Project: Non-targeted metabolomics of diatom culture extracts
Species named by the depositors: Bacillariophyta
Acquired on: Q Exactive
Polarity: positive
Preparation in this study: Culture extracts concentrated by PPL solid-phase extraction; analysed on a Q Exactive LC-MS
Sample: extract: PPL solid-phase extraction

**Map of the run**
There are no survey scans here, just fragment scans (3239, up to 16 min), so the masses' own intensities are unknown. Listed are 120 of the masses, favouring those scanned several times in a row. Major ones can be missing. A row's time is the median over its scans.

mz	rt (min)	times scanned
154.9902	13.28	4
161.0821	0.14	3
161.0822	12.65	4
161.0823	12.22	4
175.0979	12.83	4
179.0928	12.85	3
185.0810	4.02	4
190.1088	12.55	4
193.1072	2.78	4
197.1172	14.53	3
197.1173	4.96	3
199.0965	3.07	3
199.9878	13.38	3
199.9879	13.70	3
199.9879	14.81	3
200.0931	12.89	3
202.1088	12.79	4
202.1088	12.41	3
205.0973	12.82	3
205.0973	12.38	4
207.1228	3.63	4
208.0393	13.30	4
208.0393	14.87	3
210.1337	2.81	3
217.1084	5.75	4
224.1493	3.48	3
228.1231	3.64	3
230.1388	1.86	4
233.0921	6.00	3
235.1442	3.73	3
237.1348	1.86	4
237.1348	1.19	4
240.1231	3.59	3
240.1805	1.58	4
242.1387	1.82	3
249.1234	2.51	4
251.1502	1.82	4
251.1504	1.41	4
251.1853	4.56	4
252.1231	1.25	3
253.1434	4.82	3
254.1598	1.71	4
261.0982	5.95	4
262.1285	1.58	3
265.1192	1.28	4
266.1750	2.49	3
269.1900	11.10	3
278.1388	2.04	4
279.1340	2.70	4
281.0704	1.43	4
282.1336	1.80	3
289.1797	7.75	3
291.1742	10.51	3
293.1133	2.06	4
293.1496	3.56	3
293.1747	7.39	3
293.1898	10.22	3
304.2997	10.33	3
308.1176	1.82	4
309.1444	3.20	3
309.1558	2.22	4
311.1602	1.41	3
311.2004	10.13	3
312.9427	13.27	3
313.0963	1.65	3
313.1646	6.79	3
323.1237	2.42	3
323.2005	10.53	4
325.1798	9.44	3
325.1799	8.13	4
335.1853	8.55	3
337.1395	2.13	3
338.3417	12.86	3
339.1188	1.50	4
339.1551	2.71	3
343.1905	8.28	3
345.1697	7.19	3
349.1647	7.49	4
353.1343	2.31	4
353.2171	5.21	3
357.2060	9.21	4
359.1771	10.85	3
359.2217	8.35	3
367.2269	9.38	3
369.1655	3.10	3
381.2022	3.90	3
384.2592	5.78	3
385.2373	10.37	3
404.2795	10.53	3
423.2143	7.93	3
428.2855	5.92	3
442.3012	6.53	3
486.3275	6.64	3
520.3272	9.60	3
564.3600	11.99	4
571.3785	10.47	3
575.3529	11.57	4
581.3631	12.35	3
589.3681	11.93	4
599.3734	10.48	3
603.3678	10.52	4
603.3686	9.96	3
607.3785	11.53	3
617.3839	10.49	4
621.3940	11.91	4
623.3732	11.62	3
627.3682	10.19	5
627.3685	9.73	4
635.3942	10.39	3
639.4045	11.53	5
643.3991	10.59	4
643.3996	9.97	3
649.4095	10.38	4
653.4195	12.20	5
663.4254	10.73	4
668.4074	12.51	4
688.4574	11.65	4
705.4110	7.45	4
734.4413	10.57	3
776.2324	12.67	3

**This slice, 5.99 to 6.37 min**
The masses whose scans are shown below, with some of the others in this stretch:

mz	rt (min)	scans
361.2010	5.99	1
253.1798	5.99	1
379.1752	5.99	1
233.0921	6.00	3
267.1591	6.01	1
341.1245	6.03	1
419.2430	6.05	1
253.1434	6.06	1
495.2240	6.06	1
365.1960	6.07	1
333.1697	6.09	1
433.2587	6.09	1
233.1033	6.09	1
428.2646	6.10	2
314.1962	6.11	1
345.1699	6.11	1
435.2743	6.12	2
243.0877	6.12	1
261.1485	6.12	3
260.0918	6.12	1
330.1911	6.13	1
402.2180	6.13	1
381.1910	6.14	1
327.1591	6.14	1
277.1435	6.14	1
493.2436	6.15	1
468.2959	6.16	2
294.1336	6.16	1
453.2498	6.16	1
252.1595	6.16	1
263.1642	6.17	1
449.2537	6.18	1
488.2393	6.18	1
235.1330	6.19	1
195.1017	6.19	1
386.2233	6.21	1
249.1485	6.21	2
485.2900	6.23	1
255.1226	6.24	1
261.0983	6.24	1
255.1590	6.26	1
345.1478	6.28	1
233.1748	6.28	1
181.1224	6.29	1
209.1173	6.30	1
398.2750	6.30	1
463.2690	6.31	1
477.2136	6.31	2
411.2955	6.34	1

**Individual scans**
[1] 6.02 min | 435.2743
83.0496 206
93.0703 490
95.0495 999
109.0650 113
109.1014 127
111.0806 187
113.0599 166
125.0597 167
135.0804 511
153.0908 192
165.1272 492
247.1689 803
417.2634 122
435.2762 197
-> Ion formula C25H39O6+; adduct and structure open.
Fragment ions:
- 83.0496 = C5H7O+
- 93.0703 = C7H9+
- 95.0495 = C6H7O+
- 109.0650 = C7H9O+
- 109.1014 = C8H13+
- 111.0806 = C7H11O+
- 113.0599 = C6H9O2+
- 125.0597 = C7H9O2+
- 153.0908 = C9H13O2+
- 165.1272 = C11H17O+
- 247.1689 = C16H23O2+
- 417.2634 = C25H37O5+ (H2O lost)
- 435.2762 = C25H39O6+ (precursor)

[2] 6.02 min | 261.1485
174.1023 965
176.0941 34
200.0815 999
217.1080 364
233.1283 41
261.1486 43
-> Ion formula C16H21O3+; adduct and structure open. This ion alone may not settle the call.

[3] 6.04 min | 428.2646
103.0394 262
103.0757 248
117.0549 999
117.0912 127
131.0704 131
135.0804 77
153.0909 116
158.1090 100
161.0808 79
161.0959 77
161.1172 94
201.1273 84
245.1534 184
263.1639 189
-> C22H38NO7+; most likely C22H34O7 as [M+NH4]+. No structure assigned.
Fragment ions:
- 103.0394 = C4H7O3+
- 103.0757 = C5H11O2+
- 117.0549 = C5H9O3+
- 117.0912 = C6H13O2+
- 131.0704 = C6H11O3+
- 153.0909 = C9H13O2+
- 161.0808 = C7H13O4+
- 161.0959 = C11H13O+
- 161.1172 = C8H17O3+
- 201.1273 = C14H17O+
- 263.1639 = C16H23O3+

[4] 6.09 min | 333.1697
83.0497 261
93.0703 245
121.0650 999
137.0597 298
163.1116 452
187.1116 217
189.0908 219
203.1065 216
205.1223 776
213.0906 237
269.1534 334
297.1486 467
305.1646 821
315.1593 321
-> Precursor loses H2O to 315.1593, 2 H2O to 297.1486, CH2O2 + H2O to 269.1534, C6H10O4 to 187.1116. Small ions: 163.1116 C11H15O+, 137.0597 C8H9O2+, 121.0650 C8H9O+, 93.0703 C7H9+.

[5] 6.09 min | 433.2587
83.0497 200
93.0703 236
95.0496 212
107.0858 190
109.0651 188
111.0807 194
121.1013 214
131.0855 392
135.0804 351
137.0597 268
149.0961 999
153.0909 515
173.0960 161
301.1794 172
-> Ion formula C25H37O6+; adduct and structure open.
Fragment ions:
- 83.0497 = C5H7O+
- 93.0703 = C7H9+
- 95.0496 = C6H7O+
- 107.0858 = C8H11+
- 109.0651 = C7H9O+
- 111.0807 = C7H11O+
- 131.0855 = C10H11+
- 137.0597 = C8H9O2+
- 153.0909 = C9H13O2+
- 173.0960 = C12H13O+
- 301.1794 = C19H25O3+

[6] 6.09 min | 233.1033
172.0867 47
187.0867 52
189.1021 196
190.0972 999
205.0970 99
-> Ion formula C11H13N4O2+; adduct and structure open.
Fragment ions:
- 172.0867 = C10H10N3+ (CH3NO2 lost)
- 190.0972 = C10H12N3O+ (HNCO lost)

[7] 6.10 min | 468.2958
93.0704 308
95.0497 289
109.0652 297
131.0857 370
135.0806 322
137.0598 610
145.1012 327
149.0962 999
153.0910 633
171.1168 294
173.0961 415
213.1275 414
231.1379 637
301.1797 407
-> Ion formula probably C25H42NO7+.
Fragment ions:
- 93.0704 = C7H9+
- 95.0497 = C6H7O+
- 109.0652 = C7H9O+
- 131.0857 = C10H11+
- 137.0598 = C8H9O2+
- 153.0910 = C9H13O2+
- 171.1168 = C13H15+
- 173.0961 = C12H13O+
- 213.1275 = C15H17O+
- 231.1379 = C15H19O2+

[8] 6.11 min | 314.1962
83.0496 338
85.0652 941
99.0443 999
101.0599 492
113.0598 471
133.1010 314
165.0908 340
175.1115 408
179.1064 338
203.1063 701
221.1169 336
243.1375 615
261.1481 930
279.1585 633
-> C16H28NO5+; most likely C16H24O5 as [M+NH4]+. No structure assigned.
Fragment ions:
- 83.0496 = C5H7O+
- 85.0652 = C5H9O+
- 99.0443 = C5H7O2+
- 101.0599 = C5H9O2+
- 113.0598 = C6H9O2+
- 165.0908 = C10H13O2+
- 179.1064 = C11H15O2+
- 203.1063 = C13H15O2+
- 221.1169 = C13H17O3+
- 243.1375 = C16H19O2+
- 261.1481 = C16H21O3+ (2 H2O + NH3 lost)
- 279.1585 = C16H23O4+ (H2O + NH3 lost)

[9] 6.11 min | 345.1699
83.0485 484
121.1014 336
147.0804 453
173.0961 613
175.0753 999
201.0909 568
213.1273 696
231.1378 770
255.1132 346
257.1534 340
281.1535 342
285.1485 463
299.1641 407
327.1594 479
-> Ion formula C20H25O5+; adduct and structure open.
Fragment ions:
- 83.0485 = C5H7O+
- 147.0804 = C10H11O+
- 173.0961 = C12H13O+
- 175.0753 = C11H11O2+
- 201.0909 = C13H13O2+
- 213.1273 = C15H17O+
- 231.1378 = C15H19O2+
- 257.1534 = C17H21O2+ (C3H4O3 lost)
- 281.1535 = C19H21O2+ (CH2O2 + H2O lost)
- 285.1485 = C18H21O3+ (C2H4O2 lost)
- 299.1641 = C19H23O3+ (CH2O2 lost)
- 327.1594 = C20H23O4+ (H2O lost)

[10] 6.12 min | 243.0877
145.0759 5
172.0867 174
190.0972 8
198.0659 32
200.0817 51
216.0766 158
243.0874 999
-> Level 2: lumichrome | C12H10N4O2 | [M+H]+ | Cc1cc2nc3nc(O)nc(O)c3nc2cc1C Regioisomers cannot be ruled out by MS2. (Pteridines and derivatives).
Fragment ions:
- 172.0867 = C10H10N3+ (C2HNO2 lost)
- 198.0659 = C11H8N3O+ (CH3NO lost)
- 200.0817 = C11H10N3O+ (HNCO lost)
- 216.0766 = C11H10N3O2+ (HCN lost)
- 243.0874 = C12H11N4O2+ (precursor)

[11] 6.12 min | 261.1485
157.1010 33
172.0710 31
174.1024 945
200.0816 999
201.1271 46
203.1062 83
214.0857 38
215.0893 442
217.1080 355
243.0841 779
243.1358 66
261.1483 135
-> Ion formula probably C16H21O3+. This spectrum alone may not be enough to confirm it.

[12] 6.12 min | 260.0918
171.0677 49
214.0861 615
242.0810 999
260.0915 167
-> C14H14NO4+; most likely C14H13NO4 as [M+H]+. No structure assigned.
Fragment ions:
- 214.0861 = C13H12NO2+ (CH2O2 lost)
- 242.0810 = C14H12NO3+ (H2O lost)
- 260.0915 = C14H14NO4+ (precursor)

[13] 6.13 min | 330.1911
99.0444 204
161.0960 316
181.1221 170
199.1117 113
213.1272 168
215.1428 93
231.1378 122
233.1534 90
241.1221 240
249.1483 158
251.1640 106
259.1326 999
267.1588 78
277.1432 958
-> C16H28NO6+; most likely C16H24O6 as [M+NH4]+. No structure assigned.
Fragment ions:
- 99.0444 = C5H7O2+
- 161.0960 = C11H13O+
- 181.1221 = C11H17O2+
- 199.1117 = C14H15O+
- 213.1272 = C15H17O+
- 215.1428 = C15H19O+
- 231.1378 = C15H19O2+
- 233.1534 = C15H21O2+
- 241.1221 = C16H17O2+
- 249.1483 = C15H21O3+
- 251.1640 = C15H23O3+ (CH5NO3 lost)
- 259.1326 = C16H19O3+
- 267.1588 = C15H23O4+ (CH5NO2 lost)
- 277.1432 = C16H21O4+ (2 H2O + NH3 lost)

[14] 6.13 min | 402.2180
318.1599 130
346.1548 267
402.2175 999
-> Ion formula probably C25H28N3O2+.
Ranked candidates for C25H27N3O2 [M+H]+:
- Tetrahydrofluoroene 52, CC(C)(C)n1nnc2c3c(ccc21)C1=CC(=O)CCC1(CCOc1ccccc1)C3 (23%)
- something else (77%)
Fragment ions:
- 318.1599 = C20H20N3O+ (C5H8O lost)
- 346.1548 = C21H20N3O2+ (C4H8 lost)
- 402.2175 = C25H28N3O2+ (precursor)

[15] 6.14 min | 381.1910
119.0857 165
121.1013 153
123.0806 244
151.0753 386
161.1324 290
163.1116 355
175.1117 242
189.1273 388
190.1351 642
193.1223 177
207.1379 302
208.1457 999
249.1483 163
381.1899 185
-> C20H29O7+; most likely C20H28O7 as [M+H]+. No structure assigned.
Fragment ions:
- 119.0857 = C9H11+
- 151.0753 = C9H11O2+
- 161.1324 = C12H17+
- 163.1116 = C11H15O+
- 175.1117 = C12H15O+
- 189.1273 = C13H17O+
- 190.1351 = C13H18O+•
- 193.1223 = C12H17O2+
- 207.1379 = C13H19O2+
- 208.1457 = C13H20O2+•
- 249.1483 = C15H21O3+
- 381.1899 = C20H29O7+ (precursor)

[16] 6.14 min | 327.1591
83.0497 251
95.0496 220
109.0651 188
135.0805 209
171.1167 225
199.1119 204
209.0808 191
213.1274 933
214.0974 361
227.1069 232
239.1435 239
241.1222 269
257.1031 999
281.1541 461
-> Ion formula C20H23O4+; adduct and structure open.
Fragment ions:
- 83.0497 = C5H7O+
- 95.0496 = C6H7O+
- 109.0651 = C7H9O+
- 171.1167 = C13H15+
- 199.1119 = C14H15O+
- 209.0808 = C11H13O4+
- 213.1274 = C15H17O+
- 227.1069 = C15H15O2+
- 239.1435 = C17H19O+ (C3H4O3 lost)
- 241.1222 = C16H17O2+ (C4H6O2 lost)
- 281.1541 = C19H21O2+ (CH2O2 lost)

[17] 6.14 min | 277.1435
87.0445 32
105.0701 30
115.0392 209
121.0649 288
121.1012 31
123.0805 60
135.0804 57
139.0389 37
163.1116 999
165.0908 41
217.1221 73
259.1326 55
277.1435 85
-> Ion formula C16H21O4+; adduct and structure open.
Fragment ions:
- 115.0392 = C5H7O3+
- 121.0649 = C8H9O+
- 163.1116 = C11H15O+
- 165.0908 = C10H13O2+
- 217.1221 = C14H17O2+ (C2H4O2 lost)
- 259.1326 = C16H19O3+ (H2O lost)
- 277.1435 = C16H21O4+ (precursor)

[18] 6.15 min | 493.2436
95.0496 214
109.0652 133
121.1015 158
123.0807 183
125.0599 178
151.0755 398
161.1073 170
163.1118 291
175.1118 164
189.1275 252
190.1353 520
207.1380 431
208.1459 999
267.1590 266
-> Ion formula C26H37O9+; adduct and structure open.
Fragment ions:
- 95.0496 = C6H7O+
- 109.0652 = C7H9O+
- 125.0599 = C7H9O2+
- 151.0755 = C9H11O2+
- 163.1118 = C11H15O+
- 175.1118 = C12H15O+
- 189.1275 = C13H17O+
- 190.1353 = C13H18O+•
- 207.1380 = C13H19O2+
- 208.1459 = C13H20O2+•
- 267.1590 = C15H23O4+

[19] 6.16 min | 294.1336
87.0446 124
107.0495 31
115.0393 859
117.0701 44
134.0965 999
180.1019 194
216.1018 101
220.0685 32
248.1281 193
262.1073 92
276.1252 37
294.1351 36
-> C15H20NO5+; most likely C15H19NO5 as [M+H]+. No structure assigned. Class: Carboxylic acids and derivatives.
Fragment ions:
- 87.0446 = C4H7O2+
- 115.0393 = C5H7O3+
- 117.0701 = C9H9+
- 134.0965 = C9H12N+
- 180.1019 = C10H14NO2+
- 216.1018 = C13H14NO2+ (C2H6O3 lost)
- 248.1281 = C14H18NO3+ (CH2O2 lost)
- 262.1073 = C14H16NO4+ (CH4O lost)
- 294.1351 = C15H20NO5+ (precursor)

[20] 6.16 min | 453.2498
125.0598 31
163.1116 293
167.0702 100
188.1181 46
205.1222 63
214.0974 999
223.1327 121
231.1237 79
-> Ion formula probably C25H33N4O4+.
Fragment ions:
- 163.1116 = C11H15O+
- 167.0702 = C9H11O3+
- 188.1181 = C11H14N3+
- 205.1222 = C13H17O2+
- 214.0974 = C12H12N3O+
- 223.1327 = C13H19O3+
- 231.1237 = C12H15N4O+

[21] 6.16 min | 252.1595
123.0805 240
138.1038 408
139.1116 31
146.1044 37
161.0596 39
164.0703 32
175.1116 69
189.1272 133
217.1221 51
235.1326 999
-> Ion formula C14H22NO3+; adduct and structure open.
Fragment ions:
- 175.1116 = C12H15O+ (C2H7NO2 lost)
- 189.1272 = C13H17O+ (CH5NO2 lost)
- 217.1221 = C14H17O2+ (H2O + NH3 lost)
- 235.1326 = C14H19O3+ (NH3 lost)

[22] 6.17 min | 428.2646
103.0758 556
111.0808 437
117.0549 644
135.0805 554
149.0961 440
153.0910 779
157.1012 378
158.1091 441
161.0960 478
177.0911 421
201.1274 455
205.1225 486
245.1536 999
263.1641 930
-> C22H38NO7+; most likely C22H34O7 as [M+NH4]+. No structure assigned.
Fragment ions:
- 103.0758 = C5H11O2+
- 111.0808 = C7H11O+
- 117.0549 = C5H9O3+
- 153.0910 = C9H13O2+
- 157.1012 = C12H13+
- 158.1091 = C12H14+•
- 161.0960 = C11H13O+
- 177.0911 = C11H13O2+
- 201.1274 = C14H17O+
- 205.1225 = C13H17O2+
- 263.1641 = C16H23O3+

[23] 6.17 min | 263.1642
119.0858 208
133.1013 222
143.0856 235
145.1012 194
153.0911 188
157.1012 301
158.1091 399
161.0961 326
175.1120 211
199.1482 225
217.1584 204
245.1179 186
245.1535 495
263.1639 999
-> Ion formula C16H23O3+; adduct and structure open.
Fragment ions:
- 119.0858 = C9H11+
- 143.0856 = C11H11+
- 153.0911 = C9H13O2+
- 157.1012 = C12H13+
- 158.1091 = C12H14+•
- 161.0961 = C11H13O+
- 175.1120 = C12H15O+ (C4H8O2 lost)
- 199.1482 = C15H19+ (CH2O2 + H2O lost)
- 217.1584 = C15H21O+ (CH2O2 lost)
- 245.1535 = C16H21O2+ (H2O lost)
- 263.1639 = C16H23O3+ (precursor)

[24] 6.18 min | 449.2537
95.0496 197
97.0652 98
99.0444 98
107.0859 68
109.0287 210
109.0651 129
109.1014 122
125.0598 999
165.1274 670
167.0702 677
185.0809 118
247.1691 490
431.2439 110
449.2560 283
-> Ion formula C25H37O7+; adduct and structure open.
Fragment ions:
- 95.0496 = C6H7O+
- 97.0652 = C6H9O+
- 99.0444 = C5H7O2+
- 107.0859 = C8H11+
- 109.0287 = C6H5O2+
- 109.0651 = C7H9O+
- 109.1014 = C8H13+
- 125.0598 = C7H9O2+
- 165.1274 = C11H17O+
- 167.0702 = C9H11O3+
- 185.0809 = C9H13O4+
- 247.1691 = C16H23O2+
- 431.2439 = C25H35O6+ (H2O lost)
- 449.2560 = C25H37O7+ (precursor)

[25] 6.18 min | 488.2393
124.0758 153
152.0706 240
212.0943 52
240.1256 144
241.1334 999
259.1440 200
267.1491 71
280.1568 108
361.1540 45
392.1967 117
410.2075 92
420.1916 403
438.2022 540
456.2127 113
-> C25H34N3O7+; most likely C25H33N3O7 as [M+H]+. No structure assigned.
Fragment ions:
- 124.0758 = C7H10NO+
- 152.0706 = C8H10NO2+
- 240.1256 = C15H16N2O+•
- 241.1334 = C15H17N2O+
- 259.1440 = C15H19N2O2+
- 267.1491 = C17H19N2O+
- 280.1568 = C18H20N2O+•
- 361.1540 = C22H21N2O3+
- 392.1967 = C23H26N3O3+
- 410.2075 = C23H28N3O4+ (C2H6O3 lost)
- 420.1916 = C24H26N3O4+
- 438.2022 = C24H28N3O5+
- 456.2127 = C24H30N3O6+ (CH4O lost)

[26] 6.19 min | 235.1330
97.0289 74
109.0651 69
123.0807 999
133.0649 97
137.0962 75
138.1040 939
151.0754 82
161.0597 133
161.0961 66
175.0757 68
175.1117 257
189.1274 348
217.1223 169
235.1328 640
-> Ion formula C14H19O3+; adduct and structure open.
Fragment ions:
- 97.0289 = C5H5O2+
- 109.0651 = C7H9O+
- 133.0649 = C9H9O+
- 137.0962 = C9H13O+ (C5H6O2 lost)
- 151.0754 = C9H11O2+ (C5H8O lost)
- 161.0597 = C10H9O2+ (C4H10O lost)
- 161.0961 = C11H13O+ (C3H6O2 lost)
- 175.0757 = C11H11O2+ (C3H8O lost)
- 175.1117 = C12H15O+ (C2H4O2 lost)
- 189.1274 = C13H17O+ (CH2O2 lost)
- 217.1223 = C14H17O2+ (H2O lost)
- 235.1328 = C14H19O3+ (precursor)

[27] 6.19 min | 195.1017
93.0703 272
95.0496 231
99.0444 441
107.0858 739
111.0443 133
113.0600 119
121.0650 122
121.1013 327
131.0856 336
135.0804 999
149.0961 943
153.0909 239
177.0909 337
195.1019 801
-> Ion formula C11H15O3+; adduct and structure open.
Fragment ions:
- 93.0703 = C7H9+
- 95.0496 = C6H7O+
- 99.0444 = C5H7O2+ (C6H8O lost)
- 107.0858 = C8H11+ (C3H4O3 lost)
- 111.0443 = C6H7O2+ (C5H8O lost)
- 113.0600 = C6H9O2+ (C5H6O lost)
- 121.0650 = C8H9O+ (C3H6O2 lost)
- 131.0856 = C10H11+ (CH2O2 + H2O lost)
- 153.0909 = C9H13O2+ (C2H2O lost)
- 177.0909 = C11H13O2+ (H2O lost)
- 195.1019 = C11H15O3+ (precursor)

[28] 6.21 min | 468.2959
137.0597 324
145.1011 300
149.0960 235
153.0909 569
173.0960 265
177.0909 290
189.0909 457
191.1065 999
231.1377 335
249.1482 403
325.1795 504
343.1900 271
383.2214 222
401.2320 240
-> C25H42NO7+; most likely C25H38O7 as [M+NH4]+. No structure assigned.
Fragment ions:
- 137.0597 = C8H9O2+
- 153.0909 = C9H13O2+
- 173.0960 = C12H13O+
- 177.0909 = C11H13O2+
- 189.0909 = C12H13O2+
- 191.1065 = C12H15O2+
- 231.1377 = C15H19O2+
- 249.1482 = C15H21O3+
- 383.2214 = C24H31O4+
- 401.2320 = C24H33O5+

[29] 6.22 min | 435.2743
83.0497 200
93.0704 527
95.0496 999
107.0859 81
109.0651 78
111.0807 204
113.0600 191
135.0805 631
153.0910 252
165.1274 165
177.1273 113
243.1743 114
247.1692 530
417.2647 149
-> Ion formula C25H39O6+; adduct and structure open.
Fragment ions:
- 83.0497 = C5H7O+
- 93.0704 = C7H9+
- 95.0496 = C6H7O+
- 107.0859 = C8H11+
- 109.0651 = C7H9O+
- 111.0807 = C7H11O+
- 113.0600 = C6H9O2+
- 153.0910 = C9H13O2+
- 165.1274 = C11H17O+
- 177.1273 = C12H17O+
- 243.1743 = C17H23O+
- 247.1692 = C16H23O2+
- 417.2647 = C25H37O5+ (H2O lost)

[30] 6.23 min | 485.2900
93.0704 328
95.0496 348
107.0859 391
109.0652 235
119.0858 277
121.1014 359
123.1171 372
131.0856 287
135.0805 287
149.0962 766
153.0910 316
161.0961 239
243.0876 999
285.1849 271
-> Ion formula C29H41O6+; adduct and structure open.
Fragment ions:
- 93.0704 = C7H9+
- 95.0496 = C6H7O+
- 107.0859 = C8H11+
- 109.0652 = C7H9O+
- 119.0858 = C9H11+
- 123.1171 = C9H15+
- 131.0856 = C10H11+
- 153.0910 = C9H13O2+
- 161.0961 = C11H13O+
- 285.1849 = C19H25O2+

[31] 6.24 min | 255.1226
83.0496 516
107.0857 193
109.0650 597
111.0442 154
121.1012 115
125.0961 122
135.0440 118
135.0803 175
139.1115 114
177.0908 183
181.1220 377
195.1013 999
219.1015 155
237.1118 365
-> C13H19O5+; most likely C13H18O5 as [M+H]+. No structure assigned.
Fragment ions:
- 83.0496 = C5H7O+
- 107.0857 = C8H11+
- 109.0650 = C7H9O+
- 111.0442 = C6H7O2+
- 125.0961 = C8H13O+
- 135.0440 = C8H7O2+
- 139.1115 = C9H15O+
- 177.0908 = C11H13O2+ (C2H6O3 lost)
- 181.1220 = C11H17O2+ (C2H2O3 lost)
- 195.1013 = C11H15O3+ (C2H4O2 lost)
- 219.1015 = C13H15O3+ (2 H2O lost)
- 237.1118 = C13H17O4+ (H2O lost)

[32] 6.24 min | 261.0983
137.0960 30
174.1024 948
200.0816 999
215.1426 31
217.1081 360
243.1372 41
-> C12H13N4O3+; most likely C12H12N4O3 as [M+H]+. No structure assigned.
Fragment ions:
- 174.1024 = C10H12N3+ (C2HNO3 lost)
- 200.0816 = C11H10N3O+ (CH3NO2 lost)
- 217.1081 = C11H13N4O+ (CO2 lost)

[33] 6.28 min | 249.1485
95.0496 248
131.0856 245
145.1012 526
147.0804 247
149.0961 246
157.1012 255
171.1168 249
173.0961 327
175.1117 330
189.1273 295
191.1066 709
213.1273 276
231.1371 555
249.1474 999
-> Ion formula C15H21O3+; adduct and structure open. Class: Prenol lipids.
Fragment ions:
- 95.0496 = C6H7O+
- 131.0856 = C10H11+
- 147.0804 = C10H11O+
- 157.1012 = C12H13+ (C3H8O3 lost)
- 171.1168 = C13H15+ (C2H6O3 lost)
- 173.0961 = C12H13O+ (C3H8O2 lost)
- 175.1117 = C12H15O+ (C3H6O2 lost)
- 189.1273 = C13H17O+ (C2H4O2 lost)
- 191.1066 = C12H15O2+ (C3H6O lost)
- 213.1273 = C15H17O+ (2 H2O lost)
- 231.1371 = C15H19O2+ (H2O lost)
- 249.1474 = C15H21O3+ (precursor)

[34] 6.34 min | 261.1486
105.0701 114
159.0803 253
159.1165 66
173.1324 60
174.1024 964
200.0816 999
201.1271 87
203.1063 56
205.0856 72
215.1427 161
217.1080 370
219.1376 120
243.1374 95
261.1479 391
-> C16H21O3+; most likely C16H20O3 as [M+H]+. No structure assigned.

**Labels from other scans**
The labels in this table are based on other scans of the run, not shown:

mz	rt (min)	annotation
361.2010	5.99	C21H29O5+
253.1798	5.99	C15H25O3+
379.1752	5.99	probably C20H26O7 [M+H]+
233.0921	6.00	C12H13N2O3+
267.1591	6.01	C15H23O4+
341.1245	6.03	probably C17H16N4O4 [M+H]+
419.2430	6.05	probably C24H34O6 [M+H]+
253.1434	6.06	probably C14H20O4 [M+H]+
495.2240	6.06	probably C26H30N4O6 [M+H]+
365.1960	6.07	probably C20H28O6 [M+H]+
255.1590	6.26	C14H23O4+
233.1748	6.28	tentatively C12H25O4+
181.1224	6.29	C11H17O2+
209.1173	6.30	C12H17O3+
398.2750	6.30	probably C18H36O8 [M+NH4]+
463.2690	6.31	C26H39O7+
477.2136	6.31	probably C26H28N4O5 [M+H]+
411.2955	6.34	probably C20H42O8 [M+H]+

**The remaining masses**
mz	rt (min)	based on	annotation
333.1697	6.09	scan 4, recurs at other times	not assigned (perhaps background, or a peak's tail)
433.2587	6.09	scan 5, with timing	probably [M+H-H2O]+ of the molecule that gives 468.2959 (C25H38O7)
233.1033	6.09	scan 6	C11H13N4O2+
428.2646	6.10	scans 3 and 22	probably C22H34O7 [M+NH4]+
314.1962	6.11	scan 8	probably C16H24O5 [M+NH4]+
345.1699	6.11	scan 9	C20H25O5+
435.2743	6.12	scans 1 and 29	C25H39O6+
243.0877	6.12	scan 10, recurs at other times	putatively lumichrome, C12H10N4O2 [M+H]+ (perhaps background, or a peak's tail)
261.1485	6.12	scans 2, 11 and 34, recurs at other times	probably C16H20O3 [M+H]+ (perhaps background, or a peak's tail)
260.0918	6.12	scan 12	probably C14H13NO4 [M+H]+
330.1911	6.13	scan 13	probably C16H24O6 [M+NH4]+
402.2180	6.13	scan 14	tentatively C25H28N3O2+
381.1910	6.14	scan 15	probably C20H28O7 [M+H]+
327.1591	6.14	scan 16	C20H23O4+
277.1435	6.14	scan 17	C16H21O4+
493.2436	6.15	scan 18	C26H37O9+
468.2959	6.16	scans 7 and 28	probably C25H38O7 [M+NH4]+
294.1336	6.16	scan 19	probably C15H19NO5 [M+H]+
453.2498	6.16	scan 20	tentatively C25H33N4O4+
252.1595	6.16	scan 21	C14H22NO3+
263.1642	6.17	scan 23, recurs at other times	C16H23O3+ (perhaps background, or a peak's tail)
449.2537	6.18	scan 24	C25H37O7+
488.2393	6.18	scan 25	probably C25H33N3O7 [M+H]+
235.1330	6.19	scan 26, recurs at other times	C14H19O3+ (perhaps background, or a peak's tail)
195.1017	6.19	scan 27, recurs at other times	C11H15O3+ (perhaps background, or a peak's tail)
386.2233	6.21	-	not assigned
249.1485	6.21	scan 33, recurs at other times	C15H21O3+ (perhaps background, or a peak's tail)
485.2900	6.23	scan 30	C29H41O6+
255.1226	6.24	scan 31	probably C13H18O5 [M+H]+
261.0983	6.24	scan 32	probably C12H12N4O3 [M+H]+
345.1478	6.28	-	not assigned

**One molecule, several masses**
- At 6.16 min, 2 masses probably come from one molecule, C25H38O7: 468.2959 [M+NH4]+ and 433.2587 [M+H-H2O]+.